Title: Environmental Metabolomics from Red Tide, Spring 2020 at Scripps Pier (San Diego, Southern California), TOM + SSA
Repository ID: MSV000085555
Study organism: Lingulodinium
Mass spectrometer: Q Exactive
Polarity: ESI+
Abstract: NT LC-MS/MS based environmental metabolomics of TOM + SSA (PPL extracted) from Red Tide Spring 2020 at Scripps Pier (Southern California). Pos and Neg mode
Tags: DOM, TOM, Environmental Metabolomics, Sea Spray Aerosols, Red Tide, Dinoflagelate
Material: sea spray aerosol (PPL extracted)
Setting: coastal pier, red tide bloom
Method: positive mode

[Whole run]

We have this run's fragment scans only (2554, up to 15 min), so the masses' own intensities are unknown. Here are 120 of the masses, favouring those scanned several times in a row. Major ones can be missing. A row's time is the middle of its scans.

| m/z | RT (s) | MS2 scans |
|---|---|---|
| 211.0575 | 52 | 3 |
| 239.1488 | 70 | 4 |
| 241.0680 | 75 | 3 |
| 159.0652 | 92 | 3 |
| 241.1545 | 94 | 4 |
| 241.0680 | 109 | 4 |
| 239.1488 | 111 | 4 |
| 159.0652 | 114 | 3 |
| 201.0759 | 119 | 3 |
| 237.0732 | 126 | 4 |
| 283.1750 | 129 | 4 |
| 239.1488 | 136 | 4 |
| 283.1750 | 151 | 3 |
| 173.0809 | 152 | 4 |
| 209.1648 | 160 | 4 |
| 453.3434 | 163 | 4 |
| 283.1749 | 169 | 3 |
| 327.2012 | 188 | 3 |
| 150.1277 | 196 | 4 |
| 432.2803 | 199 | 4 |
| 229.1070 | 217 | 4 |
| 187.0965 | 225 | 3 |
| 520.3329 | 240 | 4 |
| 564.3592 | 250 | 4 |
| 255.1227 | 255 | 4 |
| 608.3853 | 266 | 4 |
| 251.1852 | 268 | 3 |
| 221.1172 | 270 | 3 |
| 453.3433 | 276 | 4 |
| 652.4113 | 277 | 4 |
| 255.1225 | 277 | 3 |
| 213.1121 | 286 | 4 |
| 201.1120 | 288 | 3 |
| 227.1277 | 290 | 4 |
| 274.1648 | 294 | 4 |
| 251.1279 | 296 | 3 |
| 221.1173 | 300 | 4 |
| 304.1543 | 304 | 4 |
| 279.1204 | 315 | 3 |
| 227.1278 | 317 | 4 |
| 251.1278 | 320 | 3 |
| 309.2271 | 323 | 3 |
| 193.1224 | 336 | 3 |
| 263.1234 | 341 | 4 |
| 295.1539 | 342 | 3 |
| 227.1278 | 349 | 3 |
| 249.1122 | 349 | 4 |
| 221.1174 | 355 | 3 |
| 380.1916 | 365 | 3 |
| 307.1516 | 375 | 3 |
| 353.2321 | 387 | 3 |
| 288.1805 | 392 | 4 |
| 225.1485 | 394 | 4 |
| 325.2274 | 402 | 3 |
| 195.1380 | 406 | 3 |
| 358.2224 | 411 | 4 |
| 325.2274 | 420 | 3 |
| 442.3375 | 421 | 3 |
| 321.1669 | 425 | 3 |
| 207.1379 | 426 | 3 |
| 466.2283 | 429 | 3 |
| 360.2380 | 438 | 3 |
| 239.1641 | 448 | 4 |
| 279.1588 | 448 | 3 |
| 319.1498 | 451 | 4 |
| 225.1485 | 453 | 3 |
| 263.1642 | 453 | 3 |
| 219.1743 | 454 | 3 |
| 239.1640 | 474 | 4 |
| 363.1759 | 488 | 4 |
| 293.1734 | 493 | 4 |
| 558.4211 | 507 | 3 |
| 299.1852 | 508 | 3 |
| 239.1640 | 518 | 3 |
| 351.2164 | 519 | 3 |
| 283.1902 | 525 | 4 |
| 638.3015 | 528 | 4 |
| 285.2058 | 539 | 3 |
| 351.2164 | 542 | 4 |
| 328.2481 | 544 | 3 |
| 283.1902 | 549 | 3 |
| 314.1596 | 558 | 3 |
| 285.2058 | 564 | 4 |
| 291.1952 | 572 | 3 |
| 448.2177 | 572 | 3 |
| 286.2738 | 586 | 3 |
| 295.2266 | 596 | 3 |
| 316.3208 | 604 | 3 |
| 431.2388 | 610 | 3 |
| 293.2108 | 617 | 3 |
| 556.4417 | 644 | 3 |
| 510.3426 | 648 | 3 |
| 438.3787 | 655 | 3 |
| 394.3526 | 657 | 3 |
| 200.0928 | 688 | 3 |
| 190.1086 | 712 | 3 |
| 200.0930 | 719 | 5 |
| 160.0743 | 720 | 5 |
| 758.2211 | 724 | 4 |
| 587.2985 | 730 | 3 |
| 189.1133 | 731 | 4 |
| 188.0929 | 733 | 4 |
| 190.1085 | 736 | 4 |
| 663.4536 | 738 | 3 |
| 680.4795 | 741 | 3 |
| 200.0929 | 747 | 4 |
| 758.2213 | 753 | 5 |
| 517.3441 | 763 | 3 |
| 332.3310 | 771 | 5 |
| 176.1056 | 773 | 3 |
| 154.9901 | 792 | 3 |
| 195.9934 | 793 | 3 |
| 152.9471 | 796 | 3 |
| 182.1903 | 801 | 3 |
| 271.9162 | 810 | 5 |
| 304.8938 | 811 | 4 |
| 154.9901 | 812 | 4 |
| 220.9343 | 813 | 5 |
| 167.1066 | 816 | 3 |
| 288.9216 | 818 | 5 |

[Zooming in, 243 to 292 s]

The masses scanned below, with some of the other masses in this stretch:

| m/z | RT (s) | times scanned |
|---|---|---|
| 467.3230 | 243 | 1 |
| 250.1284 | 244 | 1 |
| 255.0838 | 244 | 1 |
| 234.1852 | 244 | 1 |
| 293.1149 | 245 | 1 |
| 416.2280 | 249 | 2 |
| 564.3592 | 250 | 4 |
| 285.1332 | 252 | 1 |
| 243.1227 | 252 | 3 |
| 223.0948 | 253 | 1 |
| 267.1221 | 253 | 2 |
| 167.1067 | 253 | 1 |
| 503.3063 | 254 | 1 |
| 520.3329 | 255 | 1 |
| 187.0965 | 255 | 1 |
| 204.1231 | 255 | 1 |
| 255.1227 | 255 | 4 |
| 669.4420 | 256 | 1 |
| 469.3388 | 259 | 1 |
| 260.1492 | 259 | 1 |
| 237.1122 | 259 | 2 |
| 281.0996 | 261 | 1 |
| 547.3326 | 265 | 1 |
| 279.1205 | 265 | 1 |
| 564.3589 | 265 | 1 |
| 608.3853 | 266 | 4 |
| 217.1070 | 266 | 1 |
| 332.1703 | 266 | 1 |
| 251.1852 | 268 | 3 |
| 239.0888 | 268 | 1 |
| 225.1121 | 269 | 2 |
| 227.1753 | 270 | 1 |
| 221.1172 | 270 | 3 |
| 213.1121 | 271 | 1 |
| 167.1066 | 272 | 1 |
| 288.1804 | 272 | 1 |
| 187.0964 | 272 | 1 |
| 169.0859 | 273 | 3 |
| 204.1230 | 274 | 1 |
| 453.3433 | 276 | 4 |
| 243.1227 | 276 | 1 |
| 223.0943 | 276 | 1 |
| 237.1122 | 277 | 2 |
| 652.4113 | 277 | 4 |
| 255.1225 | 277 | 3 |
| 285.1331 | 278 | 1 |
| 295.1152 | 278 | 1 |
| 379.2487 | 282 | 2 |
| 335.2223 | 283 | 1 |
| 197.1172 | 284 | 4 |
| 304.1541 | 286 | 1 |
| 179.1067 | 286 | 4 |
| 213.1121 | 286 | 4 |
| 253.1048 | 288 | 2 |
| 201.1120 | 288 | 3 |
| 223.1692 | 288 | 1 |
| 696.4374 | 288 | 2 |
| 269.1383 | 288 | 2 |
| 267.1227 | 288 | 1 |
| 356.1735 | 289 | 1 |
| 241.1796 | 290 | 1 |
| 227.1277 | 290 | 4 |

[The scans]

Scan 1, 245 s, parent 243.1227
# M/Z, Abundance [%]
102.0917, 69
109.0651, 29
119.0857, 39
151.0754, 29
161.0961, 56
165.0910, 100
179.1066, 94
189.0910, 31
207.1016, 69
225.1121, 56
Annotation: C12H19O5+; most likely C12H18O5 as [M+H]+. No structure assigned.
Fragment ions: 109.0651 = C7H9O+; 119.0857 = C9H11+; 151.0754 = C9H11O2+ (loss of C3H8O3); 161.0961 = C11H13O+; 165.0910 = C10H13O2+ (loss of C2H6O3); 179.1066 = C11H15O2+ (loss of CH2O2 + H2O); 189.0910 = C12H13O2+ (loss of 3 H2O); 207.1016 = C12H15O3+ (loss of 2 H2O); 225.1121 = C12H17O4+ (loss of H2O)

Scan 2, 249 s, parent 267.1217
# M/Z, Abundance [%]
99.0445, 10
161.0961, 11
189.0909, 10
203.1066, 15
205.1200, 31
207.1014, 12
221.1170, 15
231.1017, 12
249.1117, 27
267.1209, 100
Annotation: Best ion formula, uncertain: C12H20NaO5+.
Fragment ions: 99.0445 = C5H7O2+; 161.0961 = C11H13O+; 189.0909 = C12H13O2+; 205.1200 = C11H18NaO2+ (loss of CH2O3); 207.1014 = C12H15O3+; 267.1209 = C12H20NaO5+ precursor

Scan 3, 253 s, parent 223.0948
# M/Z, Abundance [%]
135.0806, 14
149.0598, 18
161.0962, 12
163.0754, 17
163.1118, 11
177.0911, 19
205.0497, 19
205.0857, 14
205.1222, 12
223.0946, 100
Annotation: C10H16NaO4+; most likely C10H16O4 as [M+Na]+. No structure assigned.
Fragment ions: 149.0598 = C9H9O2+; 163.0754 = C10H11O2+; 223.0946 = C10H16NaO4+ precursor
Candidates for C10H16O4 [M+Na]+, with the chance of each: Camphoric acid, CC1(C(=O)O)CCC(C(=O)O)C1(C)C (0.09); none of these (0.91)

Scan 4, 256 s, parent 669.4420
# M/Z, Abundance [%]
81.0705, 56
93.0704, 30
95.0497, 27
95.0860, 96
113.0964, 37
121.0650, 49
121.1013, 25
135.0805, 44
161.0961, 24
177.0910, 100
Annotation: Ranked ion formulas (unconfirmed): C33H65O13+, score 0.62. If right, neutral C33H64O13, [M+H]+. If C33H65O13+: assigned ions: 177.0910 C11H13O2+, 161.0961 C11H13O+, 121.0650 C8H9O+, 113.0964 C7H13O+, 95.0860 C7H11+, 95.0497 C6H7O+, 93.0704 C7H9+, 81.0705 C6H9+.

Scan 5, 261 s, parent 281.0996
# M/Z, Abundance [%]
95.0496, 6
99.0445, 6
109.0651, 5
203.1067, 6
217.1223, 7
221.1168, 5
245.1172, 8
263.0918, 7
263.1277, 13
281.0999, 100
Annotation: Ion formula C12H18NaO6+; adduct and structure open. Another ion of the same compound would help confirm this.
Fragment ions: 95.0496 = C6H7O+; 99.0445 = C5H7O2+; 109.0651 = C7H9O+; 281.0999 = C12H18NaO6+ precursor

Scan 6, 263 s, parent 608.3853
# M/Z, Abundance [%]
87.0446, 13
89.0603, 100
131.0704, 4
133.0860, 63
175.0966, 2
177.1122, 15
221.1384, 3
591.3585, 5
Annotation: [M+NH4]+ of C26H54O14. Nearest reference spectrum HO-PEG13-OH, OCCOCCOCCOCCOCCOCCOCCOCCOCCOCCOCCOCCOCCO; the fit is partial, so an isomer is as likely.
Fragment ions: 87.0446 = C4H7O2+; 89.0603 = C4H9O2+; 177.1122 = C8H17O4+; 221.1384 = C10H21O5+

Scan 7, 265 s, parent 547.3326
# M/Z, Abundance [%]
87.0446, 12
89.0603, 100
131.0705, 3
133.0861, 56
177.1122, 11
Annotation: Likely dodecaethylene glycol, OCCOCCOCCOCCOCCOCCOCCOCCOCCOCCOCCOCCO (C24H50O13, [M+H]+). Class: Organooxygen compounds.
Fragment ions: 87.0446 = C4H7O2+; 89.0603 = C4H9O2+; 177.1122 = C8H17O4+
Candidates for C24H50O13 [M+H]+, with the chance of each: dodecaethylene glycol, OCCOCCOCCOCCOCCOCCOCCOCCOCCOCCOCCOCCO (0.84); none of these (0.16)

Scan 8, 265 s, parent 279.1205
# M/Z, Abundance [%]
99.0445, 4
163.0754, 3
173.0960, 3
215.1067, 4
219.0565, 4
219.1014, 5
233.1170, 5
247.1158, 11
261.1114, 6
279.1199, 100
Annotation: Ion formula C13H20NaO5+; adduct and structure open. Another ion of the same compound would help confirm this.
Fragment ions: 99.0445 = C5H7O2+; 163.0754 = C10H11O2+; 173.0960 = C12H13O+; 219.1014 = C13H15O3+; 279.1199 = C13H20NaO5+ precursor

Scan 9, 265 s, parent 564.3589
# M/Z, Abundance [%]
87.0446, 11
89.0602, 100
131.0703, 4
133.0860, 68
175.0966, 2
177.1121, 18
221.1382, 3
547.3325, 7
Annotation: Appears at about the same time as scan 7, and together they fit one molecule, C24H50O13, as [M+H]+ there and [M+NH4]+ here. Neutral formula C24H50O13 ([M+NH4]+); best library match dodecaethylene glycol, SMILES OCCOCCOCCOCCOCCOCCOCCOCCOCCOCCOCCOCCO. Compound class: Organic oxygen compounds > Organooxygen compounds.
Fragment ions: 87.0446 = C4H7O2+; 89.0602 = C4H9O2+; 131.0703 = C6H11O3+; 175.0966 = C8H15O4+; 177.1121 = C8H17O4+; 221.1382 = C10H21O5+; 547.3325 = C24H51O13+ (loss of NH3)

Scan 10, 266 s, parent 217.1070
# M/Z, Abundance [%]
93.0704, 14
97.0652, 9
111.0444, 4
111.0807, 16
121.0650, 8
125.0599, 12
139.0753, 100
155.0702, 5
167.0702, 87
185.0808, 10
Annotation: Ion formula C10H17O5+; adduct and structure open.
Fragment ions: 93.0704 = C7H9+; 97.0652 = C6H9O+; 111.0444 = C6H7O2+; 111.0807 = C7H11O+; 121.0650 = C8H9O+; 125.0599 = C7H9O2+ (loss of C3H8O3); 139.0753 = C8H11O2+ (loss of C2H6O3); 155.0702 = C8H11O3+ (loss of C2H6O2); 167.0702 = C9H11O3+; 185.0808 = C9H13O4+ (loss of CH4O)

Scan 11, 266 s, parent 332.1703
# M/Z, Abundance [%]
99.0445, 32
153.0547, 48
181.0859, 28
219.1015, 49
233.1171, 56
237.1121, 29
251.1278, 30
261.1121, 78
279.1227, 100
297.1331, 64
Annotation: C15H26NO7+; most likely C15H22O7 as [M+NH4]+. No structure assigned.
Fragment ions: 99.0445 = C5H7O2+; 153.0547 = C8H9O3+; 181.0859 = C10H13O3+; 219.1015 = C13H15O3+; 233.1171 = C14H17O3+; 237.1121 = C13H17O4+; 251.1278 = C14H19O4+; 261.1121 = C15H17O4+; 279.1227 = C15H19O5+ (loss of 2 H2O + NH3); 297.1331 = C15H21O6+ (loss of H2O + NH3)

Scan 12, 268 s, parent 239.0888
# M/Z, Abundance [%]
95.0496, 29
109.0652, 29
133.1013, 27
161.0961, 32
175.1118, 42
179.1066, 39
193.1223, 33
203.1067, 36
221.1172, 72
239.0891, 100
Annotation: C10H16NaO5+; most likely C10H16O5 as [M+Na]+. No structure assigned. A better scan would help confirm this.
Fragment ions: 95.0496 = C6H7O+; 109.0652 = C7H9O+; 239.0891 = C10H16NaO5+ precursor

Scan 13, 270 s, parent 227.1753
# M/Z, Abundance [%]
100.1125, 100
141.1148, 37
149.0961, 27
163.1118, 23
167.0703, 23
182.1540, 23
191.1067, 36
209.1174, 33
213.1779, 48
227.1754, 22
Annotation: Best ion formula, uncertain: C12H23N2O2+.
Fragment ions: 100.1125 = C6H14N+; 163.1118 = C11H15O+; 182.1540 = C11H20NO+ (loss of CH3NO); 227.1754 = C12H23N2O2+ precursor

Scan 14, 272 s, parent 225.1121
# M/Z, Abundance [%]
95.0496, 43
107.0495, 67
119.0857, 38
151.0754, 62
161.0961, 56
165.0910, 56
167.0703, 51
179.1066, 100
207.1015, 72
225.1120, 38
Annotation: Ion formula C12H17O4+; adduct and structure open.
Fragment ions: 95.0496 = C6H7O+; 107.0495 = C7H7O+; 119.0857 = C9H11+; 151.0754 = C9H11O2+ (loss of C3H6O2); 161.0961 = C11H13O+ (loss of CH2O2 + H2O); 165.0910 = C10H13O2+ (loss of C2H4O2); 167.0703 = C9H11O3+ (loss of C3H6O); 179.1066 = C11H15O2+ (loss of CH2O2); 207.1015 = C12H15O3+ (loss of H2O); 225.1120 = C12H17O4+ precursor

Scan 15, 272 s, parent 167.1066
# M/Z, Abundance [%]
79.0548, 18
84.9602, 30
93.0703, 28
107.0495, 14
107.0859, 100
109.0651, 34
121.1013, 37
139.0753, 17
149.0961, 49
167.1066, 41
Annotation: Ion formula C10H15O2+; adduct and structure open.
Fragment ions: 79.0548 = C6H7+ (loss of C4H8O2); 93.0703 = C7H9+ (loss of C3H6O2); 107.0495 = C7H7O+ (loss of C3H8O); 107.0859 = C8H11+ (loss of C2H4O2); 109.0651 = C7H9O+ (loss of C3H6O); 139.0753 = C8H11O2+ (loss of C2H4); 167.1066 = C10H15O2+ precursor

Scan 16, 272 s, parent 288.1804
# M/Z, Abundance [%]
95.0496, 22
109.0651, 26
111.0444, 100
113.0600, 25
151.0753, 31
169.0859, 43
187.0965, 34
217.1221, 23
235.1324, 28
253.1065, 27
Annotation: C14H26NO5+; most likely C14H22O5 as [M+NH4]+. No structure assigned.
Fragment ions: 95.0496 = C6H7O+; 109.0651 = C7H9O+; 111.0444 = C6H7O2+; 113.0600 = C6H9O2+; 151.0753 = C9H11O2+; 169.0859 = C9H13O3+; 187.0965 = C9H15O4+; 217.1221 = C14H17O2+; 235.1324 = C14H19O3+ (loss of 2 H2O + NH3)

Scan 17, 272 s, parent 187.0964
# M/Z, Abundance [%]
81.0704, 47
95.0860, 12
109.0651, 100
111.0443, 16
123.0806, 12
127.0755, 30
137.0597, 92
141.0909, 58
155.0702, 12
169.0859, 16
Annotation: Ion formula C9H15O4+; adduct and structure open.
Fragment ions: 81.0704 = C6H9+; 95.0860 = C7H11+ (loss of C2H4O4); 109.0651 = C7H9O+ (loss of C2H6O3); 111.0443 = C6H7O2+ (loss of C3H8O2); 127.0755 = C7H11O2+ (loss of C2H4O2); 137.0597 = C8H9O2+; 141.0909 = C8H13O2+ (loss of CH2O2); 155.0702 = C8H11O3+ (loss of CH4O); 169.0859 = C9H13O3+ (loss of H2O)

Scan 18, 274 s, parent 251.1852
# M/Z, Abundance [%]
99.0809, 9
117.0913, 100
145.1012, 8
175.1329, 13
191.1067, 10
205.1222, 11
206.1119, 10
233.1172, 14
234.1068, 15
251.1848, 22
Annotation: C12H27O5+; most likely C12H26O5 as [M+H]+. No structure assigned. Class: Organooxygen compounds.
Fragment ions: 99.0809 = C6H11O+; 117.0913 = C6H13O2+; 175.1329 = C9H19O3+ (loss of C3H8O2); 251.1848 = C12H27O5+ precursor

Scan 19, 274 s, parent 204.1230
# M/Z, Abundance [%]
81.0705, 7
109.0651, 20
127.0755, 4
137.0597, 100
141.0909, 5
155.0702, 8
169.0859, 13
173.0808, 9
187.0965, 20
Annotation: Ion formula C9H18NO4+; adduct and structure open.
Fragment ions: 81.0705 = C6H9+; 109.0651 = C7H9O+; 127.0755 = C7H11O2+ (loss of C2H7NO2); 137.0597 = C8H9O2+; 141.0909 = C8H13O2+ (loss of CH5NO2); 155.0702 = C8H11O3+; 169.0859 = C9H13O3+ (loss of H2O + NH3); 173.0808 = C8H13O4+ (loss of CH5N); 187.0965 = C9H15O4+ (loss of NH3)

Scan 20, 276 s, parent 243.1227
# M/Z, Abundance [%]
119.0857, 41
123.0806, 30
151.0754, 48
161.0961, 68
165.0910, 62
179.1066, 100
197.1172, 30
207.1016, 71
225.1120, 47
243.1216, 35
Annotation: C12H19O5+; most likely C12H18O5 as [M+H]+. No structure assigned.
Fragment ions: 119.0857 = C9H11+; 151.0754 = C9H11O2+ (loss of C3H8O3); 161.0961 = C11H13O+; 165.0910 = C10H13O2+ (loss of C2H6O3); 179.1066 = C11H15O2+ (loss of CH2O2 + H2O); 197.1172 = C11H17O3+ (loss of CH2O2); 207.1016 = C12H15O3+ (loss of 2 H2O); 225.1120 = C12H17O4+ (loss of H2O); 243.1216 = C12H19O5+ precursor

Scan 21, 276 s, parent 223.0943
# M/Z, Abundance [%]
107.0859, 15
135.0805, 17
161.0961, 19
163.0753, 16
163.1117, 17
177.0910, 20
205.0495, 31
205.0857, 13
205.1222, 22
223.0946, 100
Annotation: C10H16NaO4+; most likely C10H16O4 as [M+Na]+. No structure assigned. A better scan would help confirm this.
Fragment ions: 107.0859 = C8H11+; 163.0753 = C10H11O2+; 223.0946 = C10H16NaO4+ precursor

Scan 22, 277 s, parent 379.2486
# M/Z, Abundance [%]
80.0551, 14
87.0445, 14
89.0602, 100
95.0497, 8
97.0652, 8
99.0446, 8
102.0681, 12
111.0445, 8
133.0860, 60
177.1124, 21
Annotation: Best ion formula, uncertain: C22H35O5+. A better scan would help confirm this.
Fragment ions: 87.0445 = C4H7O2+; 95.0497 = C6H7O+; 97.0652 = C6H9O+; 99.0446 = C5H7O2+; 111.0445 = C6H7O2+

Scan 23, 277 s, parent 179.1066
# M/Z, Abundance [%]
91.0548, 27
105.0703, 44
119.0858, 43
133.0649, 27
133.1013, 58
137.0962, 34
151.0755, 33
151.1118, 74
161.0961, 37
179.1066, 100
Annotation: Ion formula C11H15O2+; adduct and structure open.
Fragment ions: 91.0548 = C7H7+ (loss of C4H8O2); 105.0703 = C8H9+ (loss of C3H6O2); 119.0858 = C9H11+ (loss of C2H4O2); 133.0649 = C9H9O+ (loss of C2H6O); 137.0962 = C9H13O+ (loss of C2H2O); 151.0755 = C9H11O2+ (loss of C2H4); 151.1118 = C10H15O+ (loss of CO); 161.0961 = C11H13O+ (loss of H2O); 179.1066 = C11H15O2+ precursor

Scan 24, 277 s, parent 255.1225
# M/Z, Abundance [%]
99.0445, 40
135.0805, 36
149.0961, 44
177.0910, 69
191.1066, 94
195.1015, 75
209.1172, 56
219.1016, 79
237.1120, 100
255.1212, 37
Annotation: Ion formula C13H19O5+; adduct and structure open.
Fragment ions: 99.0445 = C5H7O2+; 177.0910 = C11H13O2+ (loss of C2H6O3); 191.1066 = C12H15O2+ (loss of CH2O2 + H2O); 195.1015 = C11H15O3+ (loss of C2H4O2); 209.1172 = C12H17O3+ (loss of CH2O2); 219.1016 = C13H15O3+ (loss of 2 H2O); 237.1120 = C13H17O4+ (loss of H2O); 255.1212 = C13H19O5+ precursor

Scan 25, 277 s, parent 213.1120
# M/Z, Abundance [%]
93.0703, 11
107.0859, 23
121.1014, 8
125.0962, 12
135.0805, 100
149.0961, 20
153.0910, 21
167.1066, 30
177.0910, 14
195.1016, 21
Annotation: Ion formula C11H17O4+; adduct and structure open. A better scan would help confirm this.
Fragment ions: 93.0703 = C7H9+; 107.0859 = C8H11+; 125.0962 = C8H13O+ (loss of C3H4O3); 153.0910 = C9H13O2+ (loss of C2H4O2); 167.1066 = C10H15O2+ (loss of CH2O2); 177.0910 = C11H13O2+ (loss of 2 H2O); 195.1016 = C11H15O3+ (loss of H2O)

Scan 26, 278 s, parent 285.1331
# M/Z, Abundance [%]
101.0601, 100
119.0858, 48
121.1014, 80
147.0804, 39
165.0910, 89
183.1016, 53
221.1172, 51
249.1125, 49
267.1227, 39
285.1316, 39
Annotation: C14H21O6+; most likely C14H20O6 as [M+H]+. No structure assigned.
Fragment ions: 101.0601 = C5H9O2+; 119.0858 = C9H11+; 147.0804 = C10H11O+; 165.0910 = C10H13O2+; 183.1016 = C10H15O3+; 221.1172 = C13H17O3+ (loss of CH2O2 + H2O); 249.1125 = C14H17O4+ (loss of 2 H2O); 267.1227 = C14H19O5+ (loss of H2O); 285.1316 = C14H21O6+ precursor
Candidates for C14H20O6 [M+H]+, with the chance of each: CCC12CCOC(O1)OC21COC(=O)CC1C(C)C=O (0.06); CC1C(=O)OC2OC3(C)CCC4C(O)CCC1C24OO3 (0.06); none of these (0.88)

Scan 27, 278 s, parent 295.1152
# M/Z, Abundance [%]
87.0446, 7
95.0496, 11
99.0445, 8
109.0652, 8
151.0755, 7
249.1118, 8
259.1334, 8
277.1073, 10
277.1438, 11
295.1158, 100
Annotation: C13H20NaO6+; most likely C13H20O6 as [M+Na]+. No structure assigned.
Fragment ions: 87.0446 = C4H7O2+; 95.0496 = C6H7O+; 99.0445 = C5H7O2+; 109.0652 = C7H9O+; 151.0755 = C9H11O2+; 295.1158 = C13H20NaO6+ precursor

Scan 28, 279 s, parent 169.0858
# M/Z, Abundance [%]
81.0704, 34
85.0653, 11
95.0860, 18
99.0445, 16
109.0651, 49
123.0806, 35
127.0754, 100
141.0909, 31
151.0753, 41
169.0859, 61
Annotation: Ion formula C9H13O3+; adduct and structure open. A better scan would help confirm this.
Fragment ions: 81.0704 = C6H9+ (loss of C3H4O3); 85.0653 = C5H9O+ (loss of C4H4O2); 95.0860 = C7H11+ (loss of C2H2O3); 99.0445 = C5H7O2+ (loss of C4H6O); 109.0651 = C7H9O+ (loss of C2H4O2); 127.0754 = C7H11O2+ (loss of C2H2O); 141.0909 = C8H13O2+ (loss of CO); 151.0753 = C9H11O2+ (loss of H2O); 169.0859 = C9H13O3+ precursor

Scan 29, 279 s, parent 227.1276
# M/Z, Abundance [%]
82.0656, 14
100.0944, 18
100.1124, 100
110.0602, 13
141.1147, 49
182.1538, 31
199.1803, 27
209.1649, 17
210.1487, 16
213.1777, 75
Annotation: C12H19O4+; most likely C12H18O4 as [M+H]+. No structure assigned. Some main peaks are unassigned, so the spectrum may be mixed.

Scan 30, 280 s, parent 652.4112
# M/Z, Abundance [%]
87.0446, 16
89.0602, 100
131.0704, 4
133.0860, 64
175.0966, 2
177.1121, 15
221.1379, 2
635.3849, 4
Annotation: [M+NH4]+ of C28H58O15. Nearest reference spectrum HO-PEG14-OH, OCCOCCOCCOCCOCCOCCOCCOCCOCCOCCOCCOCCOCCOCCO; the fit is partial, so an isomer is as likely.
Fragment ions: 87.0446 = C4H7O2+; 89.0602 = C4H9O2+; 131.0704 = C6H11O3+; 175.0966 = C8H15O4+; 177.1121 = C8H17O4+; 221.1379 = C10H21O5+; 635.3849 = C28H59O15+ (loss of NH3)

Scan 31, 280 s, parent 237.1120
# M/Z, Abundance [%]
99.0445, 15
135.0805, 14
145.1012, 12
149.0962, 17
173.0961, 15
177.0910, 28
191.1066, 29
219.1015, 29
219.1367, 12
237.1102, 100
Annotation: Level 3: related to the [M+H-H2O]+ ion of artemisinin, CC1CCC2C(C)C(=O)OC3OC4(C)CCC1C32OO4, with -C2H4 (-28.0313 Da). Ion formula C13H17O4+. Treat the relationship as a lead only.
Fragment ions: 145.1012 = C11H13+ (loss of C2H4O4); 173.0961 = C12H13O+ (loss of CH2O2 + H2O); 177.0910 = C11H13O2+ (loss of C2H4O2); 191.1066 = C12H15O2+ (loss of CH2O2); 219.1015 = C13H15O3+ (loss of H2O); 237.1102 = C13H17O4+ precursor

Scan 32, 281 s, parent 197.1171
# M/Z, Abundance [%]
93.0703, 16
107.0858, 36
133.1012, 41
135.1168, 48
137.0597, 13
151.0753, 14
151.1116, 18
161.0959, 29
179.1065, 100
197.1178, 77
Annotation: [M+H]+ of Loliolide (C11H16O3); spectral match. CC1(C)CC(O)CC2(C)OC(=O)C=C12. Belongs to Organoheterocyclic compounds > Benzofurans.
Fragment ions: 93.0703 = C7H9+; 107.0858 = C8H11+ (loss of C3H6O3); 135.1168 = C10H15+ (loss of CH2O3); 137.0597 = C8H9O2+ (loss of C3H8O); 151.0753 = C9H11O2+ (loss of C2H6O); 151.1116 = C10H15O+ (loss of CH2O2); 161.0959 = C11H13O+ (loss of 2 H2O); 179.1065 = C11H15O2+ (loss of H2O); 197.1178 = C11H17O3+ precursor

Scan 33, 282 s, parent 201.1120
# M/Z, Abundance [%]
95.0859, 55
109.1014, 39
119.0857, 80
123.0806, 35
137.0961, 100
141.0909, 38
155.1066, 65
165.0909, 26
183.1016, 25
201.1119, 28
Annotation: Ion formula C10H17O4+; adduct and structure open.
Fragment ions: 95.0859 = C7H11+; 109.1014 = C8H13+ (loss of C2H4O4); 119.0857 = C9H11+; 137.0961 = C9H13O+ (loss of CH2O2 + H2O); 141.0909 = C8H13O2+ (loss of C2H4O2); 155.1066 = C9H15O2+ (loss of CH2O2); 165.0909 = C10H13O2+ (loss of 2 H2O); 183.1016 = C10H15O3+ (loss of H2O); 201.1119 = C10H17O4+ precursor

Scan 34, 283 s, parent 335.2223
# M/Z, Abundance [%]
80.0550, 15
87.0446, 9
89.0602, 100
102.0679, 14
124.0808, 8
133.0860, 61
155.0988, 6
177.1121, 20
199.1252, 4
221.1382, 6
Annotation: C20H31O4+; most likely C20H30O4 as [M+H]+. No structure assigned.
Fragment ions: 87.0446 = C4H7O2+
Candidates for C20H30O4 [M+H]+, with the chance of each: Prostaglandin J2, CCCCCC(O)C=CC1C(=O)C=CC1CC=CCCCC(=O)O (0.28); none of these (0.72)

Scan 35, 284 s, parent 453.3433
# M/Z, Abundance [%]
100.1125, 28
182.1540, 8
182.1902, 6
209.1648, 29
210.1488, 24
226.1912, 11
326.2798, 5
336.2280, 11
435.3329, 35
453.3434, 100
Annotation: Ion formula C24H45N4O4+; adduct and structure open. Class: Lactams.
Fragment ions: 100.1125 = C6H14N+; 182.1540 = C11H20NO+; 182.1902 = C12H24N+; 209.1648 = C12H21N2O+; 210.1488 = C12H20NO2+; 226.1912 = C12H24N3O+; 326.2798 = C18H36N3O2+; 336.2280 = C18H30N3O3+; 435.3329 = C24H43N4O3+ (loss of H2O); 453.3434 = C24H45N4O4+ precursor

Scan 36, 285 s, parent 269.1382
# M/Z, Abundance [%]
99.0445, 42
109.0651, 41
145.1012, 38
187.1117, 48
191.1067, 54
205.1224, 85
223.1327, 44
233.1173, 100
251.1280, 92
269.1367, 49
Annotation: C14H21O5+; most likely C14H20O5 as [M+H]+. No structure assigned.
Fragment ions: 99.0445 = C5H7O2+; 109.0651 = C7H9O+; 145.1012 = C11H13+; 187.1117 = C13H15O+; 191.1067 = C12H15O2+ (loss of C2H6O3); 205.1224 = C13H17O2+ (loss of CH2O2 + H2O); 223.1327 = C13H19O3+ (loss of CH2O2); 233.1173 = C14H17O3+ (loss of 2 H2O); 251.1280 = C14H19O4+ (loss of H2O); 269.1367 = C14H21O5+ precursor

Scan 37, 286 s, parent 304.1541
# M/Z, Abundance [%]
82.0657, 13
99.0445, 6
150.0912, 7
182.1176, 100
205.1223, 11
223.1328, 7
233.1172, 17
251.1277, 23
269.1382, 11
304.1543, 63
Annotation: [M+H]+ of C17H21NO4; probably Cocaine, COC(=O)C1C(OC(=O)c2ccccc2)CC2CCC1N2C or a near isomer.
Fragment ions: 82.0657 = C5H8N+; 99.0445 = C5H7O2+; 150.0912 = C9H12NO+; 182.1176 = C10H16NO2+; 205.1223 = C13H17O2+ (loss of C4H5NO2); 223.1328 = C13H19O3+ (loss of C4H3NO); 233.1172 = C14H17O3+ (loss of C3H5NO); 251.1277 = C14H19O4+ (loss of C3H3N); 304.1543 = C17H22NO4+ precursor
Candidates for C17H21NO4 [M+H]+, with the chance of each: Cocaine, COC(=O)C1C(OC(=O)c2ccccc2)CC2CCC1N2C (0.37); COC(=O)C1(OC(=O)c2ccccc2)CC2CCC(C1)N2C (0.05); none of these (0.58)

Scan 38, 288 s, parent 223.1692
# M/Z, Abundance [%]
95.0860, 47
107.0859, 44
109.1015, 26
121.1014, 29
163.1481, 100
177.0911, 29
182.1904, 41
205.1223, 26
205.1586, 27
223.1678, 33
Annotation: Ion formula C14H23O2+; adduct and structure open.
Fragment ions: 95.0860 = C7H11+; 107.0859 = C8H11+; 109.1015 = C8H13+; 163.1481 = C12H19+ (loss of C2H4O2); 205.1586 = C14H21O+ (loss of H2O); 223.1678 = C14H23O2+ precursor

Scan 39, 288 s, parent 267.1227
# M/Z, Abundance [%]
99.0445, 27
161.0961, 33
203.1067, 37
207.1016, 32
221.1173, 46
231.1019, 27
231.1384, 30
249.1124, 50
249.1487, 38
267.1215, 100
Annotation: Mass differences fit H2O to 249.1124, CH2O2 to 221.1173, C2H4O2 to 207.1016, CH2O2 + H2O to 203.1067. By mass alone: 99.0445 C5H7O2+.

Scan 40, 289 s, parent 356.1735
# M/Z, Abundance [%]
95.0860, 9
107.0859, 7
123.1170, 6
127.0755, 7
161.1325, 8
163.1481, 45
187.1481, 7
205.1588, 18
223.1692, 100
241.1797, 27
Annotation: By mass alone: 163.1481 C12H19+, 161.1325 C12H17+, 127.0755 C7H11O2+, 123.1170 C9H15+, 107.0859 C8H11+, 95.0860 C7H11+. Ranked ion formulas (unconfirmed): C17H27ClN3O3+, score 0.08.

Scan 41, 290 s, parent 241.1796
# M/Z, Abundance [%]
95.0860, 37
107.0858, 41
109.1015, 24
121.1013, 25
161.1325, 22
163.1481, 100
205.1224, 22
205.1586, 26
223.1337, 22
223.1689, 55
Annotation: Ion formula C14H25O3+; adduct and structure open.
Fragment ions: 95.0860 = C7H11+; 107.0858 = C8H11+; 109.1015 = C8H13+; 161.1325 = C12H17+; 163.1481 = C12H19+ (loss of C2H6O3); 205.1586 = C14H21O+ (loss of 2 H2O); 223.1689 = C14H23O2+ (loss of H2O)

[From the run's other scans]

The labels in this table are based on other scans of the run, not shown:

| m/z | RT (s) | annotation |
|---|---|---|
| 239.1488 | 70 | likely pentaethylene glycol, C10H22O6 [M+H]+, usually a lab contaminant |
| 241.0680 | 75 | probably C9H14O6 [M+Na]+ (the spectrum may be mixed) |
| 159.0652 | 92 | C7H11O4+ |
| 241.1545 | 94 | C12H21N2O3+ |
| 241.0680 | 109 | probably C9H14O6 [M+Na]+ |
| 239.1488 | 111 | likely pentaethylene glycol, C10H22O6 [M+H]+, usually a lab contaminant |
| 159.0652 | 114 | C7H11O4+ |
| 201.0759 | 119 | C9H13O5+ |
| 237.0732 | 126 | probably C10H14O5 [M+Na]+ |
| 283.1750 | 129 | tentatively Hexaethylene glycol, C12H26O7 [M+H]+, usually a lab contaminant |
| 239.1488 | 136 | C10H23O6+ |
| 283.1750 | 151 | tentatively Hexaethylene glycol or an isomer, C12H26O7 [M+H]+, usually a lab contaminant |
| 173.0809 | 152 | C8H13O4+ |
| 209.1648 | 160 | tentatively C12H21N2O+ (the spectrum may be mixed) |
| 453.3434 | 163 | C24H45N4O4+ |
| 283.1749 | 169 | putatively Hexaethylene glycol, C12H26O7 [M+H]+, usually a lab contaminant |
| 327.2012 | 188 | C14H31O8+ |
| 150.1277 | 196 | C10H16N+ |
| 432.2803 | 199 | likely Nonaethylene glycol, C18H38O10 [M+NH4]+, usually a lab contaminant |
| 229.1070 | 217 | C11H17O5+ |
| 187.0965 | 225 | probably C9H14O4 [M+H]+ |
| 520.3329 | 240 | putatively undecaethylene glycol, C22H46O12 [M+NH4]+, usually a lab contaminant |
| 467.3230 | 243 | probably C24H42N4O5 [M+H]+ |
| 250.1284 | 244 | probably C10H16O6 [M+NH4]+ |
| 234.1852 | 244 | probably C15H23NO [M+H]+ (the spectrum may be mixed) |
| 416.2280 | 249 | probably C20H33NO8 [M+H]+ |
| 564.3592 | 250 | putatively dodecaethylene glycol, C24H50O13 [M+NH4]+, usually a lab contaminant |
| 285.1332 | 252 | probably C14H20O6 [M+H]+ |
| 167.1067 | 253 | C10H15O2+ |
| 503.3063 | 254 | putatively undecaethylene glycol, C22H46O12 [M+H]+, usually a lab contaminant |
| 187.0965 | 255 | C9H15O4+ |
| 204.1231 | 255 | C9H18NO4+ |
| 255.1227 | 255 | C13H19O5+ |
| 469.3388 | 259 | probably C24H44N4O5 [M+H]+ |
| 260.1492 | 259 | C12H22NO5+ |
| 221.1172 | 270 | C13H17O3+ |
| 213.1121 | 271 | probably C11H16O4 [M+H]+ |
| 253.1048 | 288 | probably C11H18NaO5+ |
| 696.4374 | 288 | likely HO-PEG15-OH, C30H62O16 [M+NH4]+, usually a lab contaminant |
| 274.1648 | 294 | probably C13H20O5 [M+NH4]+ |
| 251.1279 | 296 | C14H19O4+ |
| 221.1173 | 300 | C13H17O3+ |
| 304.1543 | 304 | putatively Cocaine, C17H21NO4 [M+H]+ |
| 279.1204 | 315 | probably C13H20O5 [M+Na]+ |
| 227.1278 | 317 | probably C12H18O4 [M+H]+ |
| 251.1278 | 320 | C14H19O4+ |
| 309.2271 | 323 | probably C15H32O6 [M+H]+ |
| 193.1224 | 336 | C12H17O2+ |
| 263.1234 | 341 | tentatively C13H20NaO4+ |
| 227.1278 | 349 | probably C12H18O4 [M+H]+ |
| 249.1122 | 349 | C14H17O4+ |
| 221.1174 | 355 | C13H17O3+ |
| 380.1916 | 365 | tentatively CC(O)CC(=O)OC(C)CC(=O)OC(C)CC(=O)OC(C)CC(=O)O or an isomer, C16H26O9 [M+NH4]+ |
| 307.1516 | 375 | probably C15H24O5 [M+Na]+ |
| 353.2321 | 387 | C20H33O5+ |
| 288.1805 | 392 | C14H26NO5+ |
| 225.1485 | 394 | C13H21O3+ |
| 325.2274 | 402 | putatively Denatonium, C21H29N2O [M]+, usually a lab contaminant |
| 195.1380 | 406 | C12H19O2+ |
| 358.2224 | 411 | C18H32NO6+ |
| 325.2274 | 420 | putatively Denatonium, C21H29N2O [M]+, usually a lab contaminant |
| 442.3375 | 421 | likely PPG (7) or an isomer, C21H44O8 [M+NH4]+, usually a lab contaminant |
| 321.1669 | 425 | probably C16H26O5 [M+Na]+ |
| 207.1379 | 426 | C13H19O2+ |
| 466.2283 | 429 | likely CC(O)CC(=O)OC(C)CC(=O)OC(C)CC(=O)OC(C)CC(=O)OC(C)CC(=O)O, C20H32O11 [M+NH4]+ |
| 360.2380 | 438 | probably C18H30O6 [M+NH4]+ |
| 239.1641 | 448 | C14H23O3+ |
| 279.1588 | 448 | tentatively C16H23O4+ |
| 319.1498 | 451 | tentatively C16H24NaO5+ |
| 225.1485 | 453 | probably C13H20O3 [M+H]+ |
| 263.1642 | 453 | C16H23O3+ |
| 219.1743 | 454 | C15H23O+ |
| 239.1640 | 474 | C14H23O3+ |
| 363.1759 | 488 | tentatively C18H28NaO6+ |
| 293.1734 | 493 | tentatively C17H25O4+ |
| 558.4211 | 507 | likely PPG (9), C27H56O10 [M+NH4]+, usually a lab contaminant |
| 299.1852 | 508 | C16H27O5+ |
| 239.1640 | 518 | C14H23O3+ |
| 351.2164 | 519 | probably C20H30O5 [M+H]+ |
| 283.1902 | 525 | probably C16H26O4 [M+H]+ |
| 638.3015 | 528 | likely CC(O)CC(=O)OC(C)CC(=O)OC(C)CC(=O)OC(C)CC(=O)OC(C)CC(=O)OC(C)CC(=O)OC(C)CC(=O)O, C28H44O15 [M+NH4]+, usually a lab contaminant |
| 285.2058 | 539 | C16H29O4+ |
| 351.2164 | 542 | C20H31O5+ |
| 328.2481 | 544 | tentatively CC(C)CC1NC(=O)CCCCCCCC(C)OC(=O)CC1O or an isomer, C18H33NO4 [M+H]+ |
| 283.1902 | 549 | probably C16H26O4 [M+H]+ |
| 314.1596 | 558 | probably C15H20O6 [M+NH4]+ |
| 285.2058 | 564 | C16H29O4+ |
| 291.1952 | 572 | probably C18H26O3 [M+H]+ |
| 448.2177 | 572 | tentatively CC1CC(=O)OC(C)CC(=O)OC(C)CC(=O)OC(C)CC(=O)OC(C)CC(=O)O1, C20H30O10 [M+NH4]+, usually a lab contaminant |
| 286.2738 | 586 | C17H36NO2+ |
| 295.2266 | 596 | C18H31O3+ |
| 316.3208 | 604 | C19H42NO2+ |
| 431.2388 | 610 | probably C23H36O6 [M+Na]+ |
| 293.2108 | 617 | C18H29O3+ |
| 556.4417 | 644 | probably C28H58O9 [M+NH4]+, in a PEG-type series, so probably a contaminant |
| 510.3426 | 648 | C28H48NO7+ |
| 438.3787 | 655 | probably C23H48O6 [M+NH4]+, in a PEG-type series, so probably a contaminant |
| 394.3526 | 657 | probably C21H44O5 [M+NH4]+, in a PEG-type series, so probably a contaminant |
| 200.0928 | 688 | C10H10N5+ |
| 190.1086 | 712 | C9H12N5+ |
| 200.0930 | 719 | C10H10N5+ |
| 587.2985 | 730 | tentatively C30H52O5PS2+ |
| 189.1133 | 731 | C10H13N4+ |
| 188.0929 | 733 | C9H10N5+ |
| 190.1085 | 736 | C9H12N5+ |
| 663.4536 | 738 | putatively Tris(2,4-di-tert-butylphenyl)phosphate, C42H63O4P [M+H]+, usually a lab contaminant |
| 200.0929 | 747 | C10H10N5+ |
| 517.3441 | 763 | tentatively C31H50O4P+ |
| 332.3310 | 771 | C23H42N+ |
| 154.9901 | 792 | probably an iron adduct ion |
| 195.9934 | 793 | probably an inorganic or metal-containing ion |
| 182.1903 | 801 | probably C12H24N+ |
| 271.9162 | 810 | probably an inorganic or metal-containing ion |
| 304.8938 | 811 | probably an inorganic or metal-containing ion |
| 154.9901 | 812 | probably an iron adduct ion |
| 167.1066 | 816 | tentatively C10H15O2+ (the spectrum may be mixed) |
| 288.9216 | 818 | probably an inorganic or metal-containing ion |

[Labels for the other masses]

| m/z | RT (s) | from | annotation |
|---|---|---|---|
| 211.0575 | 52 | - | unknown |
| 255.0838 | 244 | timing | probably [M+Na]+ of the molecule that gives 250.1284 (C10H16O6) |
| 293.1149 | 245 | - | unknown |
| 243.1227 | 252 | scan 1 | probably C12H18O5 [M+H]+ |
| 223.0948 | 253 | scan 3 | probably C10H16O4 [M+Na]+ |
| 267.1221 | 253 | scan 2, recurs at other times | tentatively C12H20NaO5+ (perhaps background, or a peak's tail) |
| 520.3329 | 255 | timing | probably [M+NH4]+ of the molecule that gives 503.3063 (putatively undecaethylene glycol), usually a lab contaminant |
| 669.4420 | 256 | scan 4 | unknown |
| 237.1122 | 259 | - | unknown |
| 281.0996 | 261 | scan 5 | probably C12H18NaO6+ |
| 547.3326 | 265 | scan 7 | likely dodecaethylene glycol, C24H50O13 [M+H]+, usually a lab contaminant |
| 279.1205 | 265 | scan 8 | probably C13H20NaO5+ |
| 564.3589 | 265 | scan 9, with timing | probably [M+NH4]+ of the molecule that gives 547.3326 (likely dodecaethylene glycol), usually a lab contaminant |
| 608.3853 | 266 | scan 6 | tentatively HO-PEG13-OH or an isomer, C26H54O14 [M+NH4]+, usually a lab contaminant |
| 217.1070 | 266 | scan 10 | C10H17O5+ |
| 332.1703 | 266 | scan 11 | probably C15H22O7 [M+NH4]+ |
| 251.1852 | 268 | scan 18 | probably C12H26O5 [M+H]+ |
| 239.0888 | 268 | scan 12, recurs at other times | probably C10H16O5 [M+Na]+ (perhaps background, or a peak's tail) |
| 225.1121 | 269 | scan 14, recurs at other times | C12H17O4+ (perhaps background, or a peak's tail) |
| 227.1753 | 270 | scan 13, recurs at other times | tentatively C12H23N2O2+ (perhaps background, or a peak's tail) |
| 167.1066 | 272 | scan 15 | C10H15O2+ |
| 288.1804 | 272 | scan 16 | probably C14H22O5 [M+NH4]+ |
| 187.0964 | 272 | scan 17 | C9H15O4+ |
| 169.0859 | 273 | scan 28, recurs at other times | probably C9H13O3+ (perhaps background, or a peak's tail) |
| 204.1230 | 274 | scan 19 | C9H18NO4+ |
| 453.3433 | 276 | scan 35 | C24H45N4O4+ |
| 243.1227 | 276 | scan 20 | probably C12H18O5 [M+H]+ |
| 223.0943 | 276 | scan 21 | probably C10H16O4 [M+Na]+ |
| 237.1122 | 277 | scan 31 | C13H17O4+ |
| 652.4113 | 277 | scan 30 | tentatively HO-PEG14-OH or an isomer, C28H58O15 [M+NH4]+, usually a lab contaminant |
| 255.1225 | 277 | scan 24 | C13H19O5+ |
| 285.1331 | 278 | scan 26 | probably C14H20O6 [M+H]+ |
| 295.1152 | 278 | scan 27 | probably C13H20O6 [M+Na]+ |
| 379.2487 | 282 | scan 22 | tentatively C22H35O5+ |
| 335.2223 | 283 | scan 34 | probably C20H30O4 [M+H]+ |
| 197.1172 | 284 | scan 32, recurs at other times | putatively Loliolide, C11H16O3 [M+H]+ (perhaps background, or a peak's tail) |
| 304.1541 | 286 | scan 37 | likely Cocaine or an isomer, C17H21NO4 [M+H]+ |
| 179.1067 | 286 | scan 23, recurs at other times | C11H15O2+ (perhaps background, or a peak's tail) |
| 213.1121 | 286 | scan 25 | probably C11H17O4+ |
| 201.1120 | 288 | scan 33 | C10H17O4+ |
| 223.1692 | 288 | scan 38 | C14H23O2+ |
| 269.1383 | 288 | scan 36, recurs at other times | probably C14H20O5 [M+H]+ (perhaps background, or a peak's tail) |
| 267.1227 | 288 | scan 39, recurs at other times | unknown (perhaps background, or a peak's tail) |
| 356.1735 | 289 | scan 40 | unknown |
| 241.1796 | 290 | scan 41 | C14H25O3+ |
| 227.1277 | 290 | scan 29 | probably C12H18O4 [M+H]+ (the spectrum may be mixed) |
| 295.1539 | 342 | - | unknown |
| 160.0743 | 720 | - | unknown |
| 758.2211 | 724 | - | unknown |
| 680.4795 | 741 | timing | probably [M+NH4]+ of the molecule that gives 663.4536 (putatively Tris(2,4-di-tert-butylphenyl)phosphate), usually a lab contaminant |
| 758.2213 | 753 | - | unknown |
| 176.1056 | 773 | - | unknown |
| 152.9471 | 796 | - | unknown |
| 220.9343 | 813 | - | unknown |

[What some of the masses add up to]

- At 244 s, 2 masses probably come from one molecule, C10H16O6: 250.1284 [M+NH4]+ and 255.0838 [M+Na]+.
- At 254 s, 2 masses probably come from one molecule, putatively undecaethylene glycol (C22H46O12), usually a lab contaminant: 503.3063 [M+H]+ and 520.3329 [M+NH4]+.
- At 265 s, 2 masses probably come from one molecule, likely dodecaethylene glycol (C24H50O13), usually a lab contaminant: 547.3326 [M+H]+ and 564.3589 [M+NH4]+.
- At 738 s, 2 masses probably come from one molecule, putatively Tris(2,4-di-tert-butylphenyl)phosphate (C42H63O4P), usually a lab contaminant: 663.4536 [M+H]+ and 680.4795 [M+NH4]+.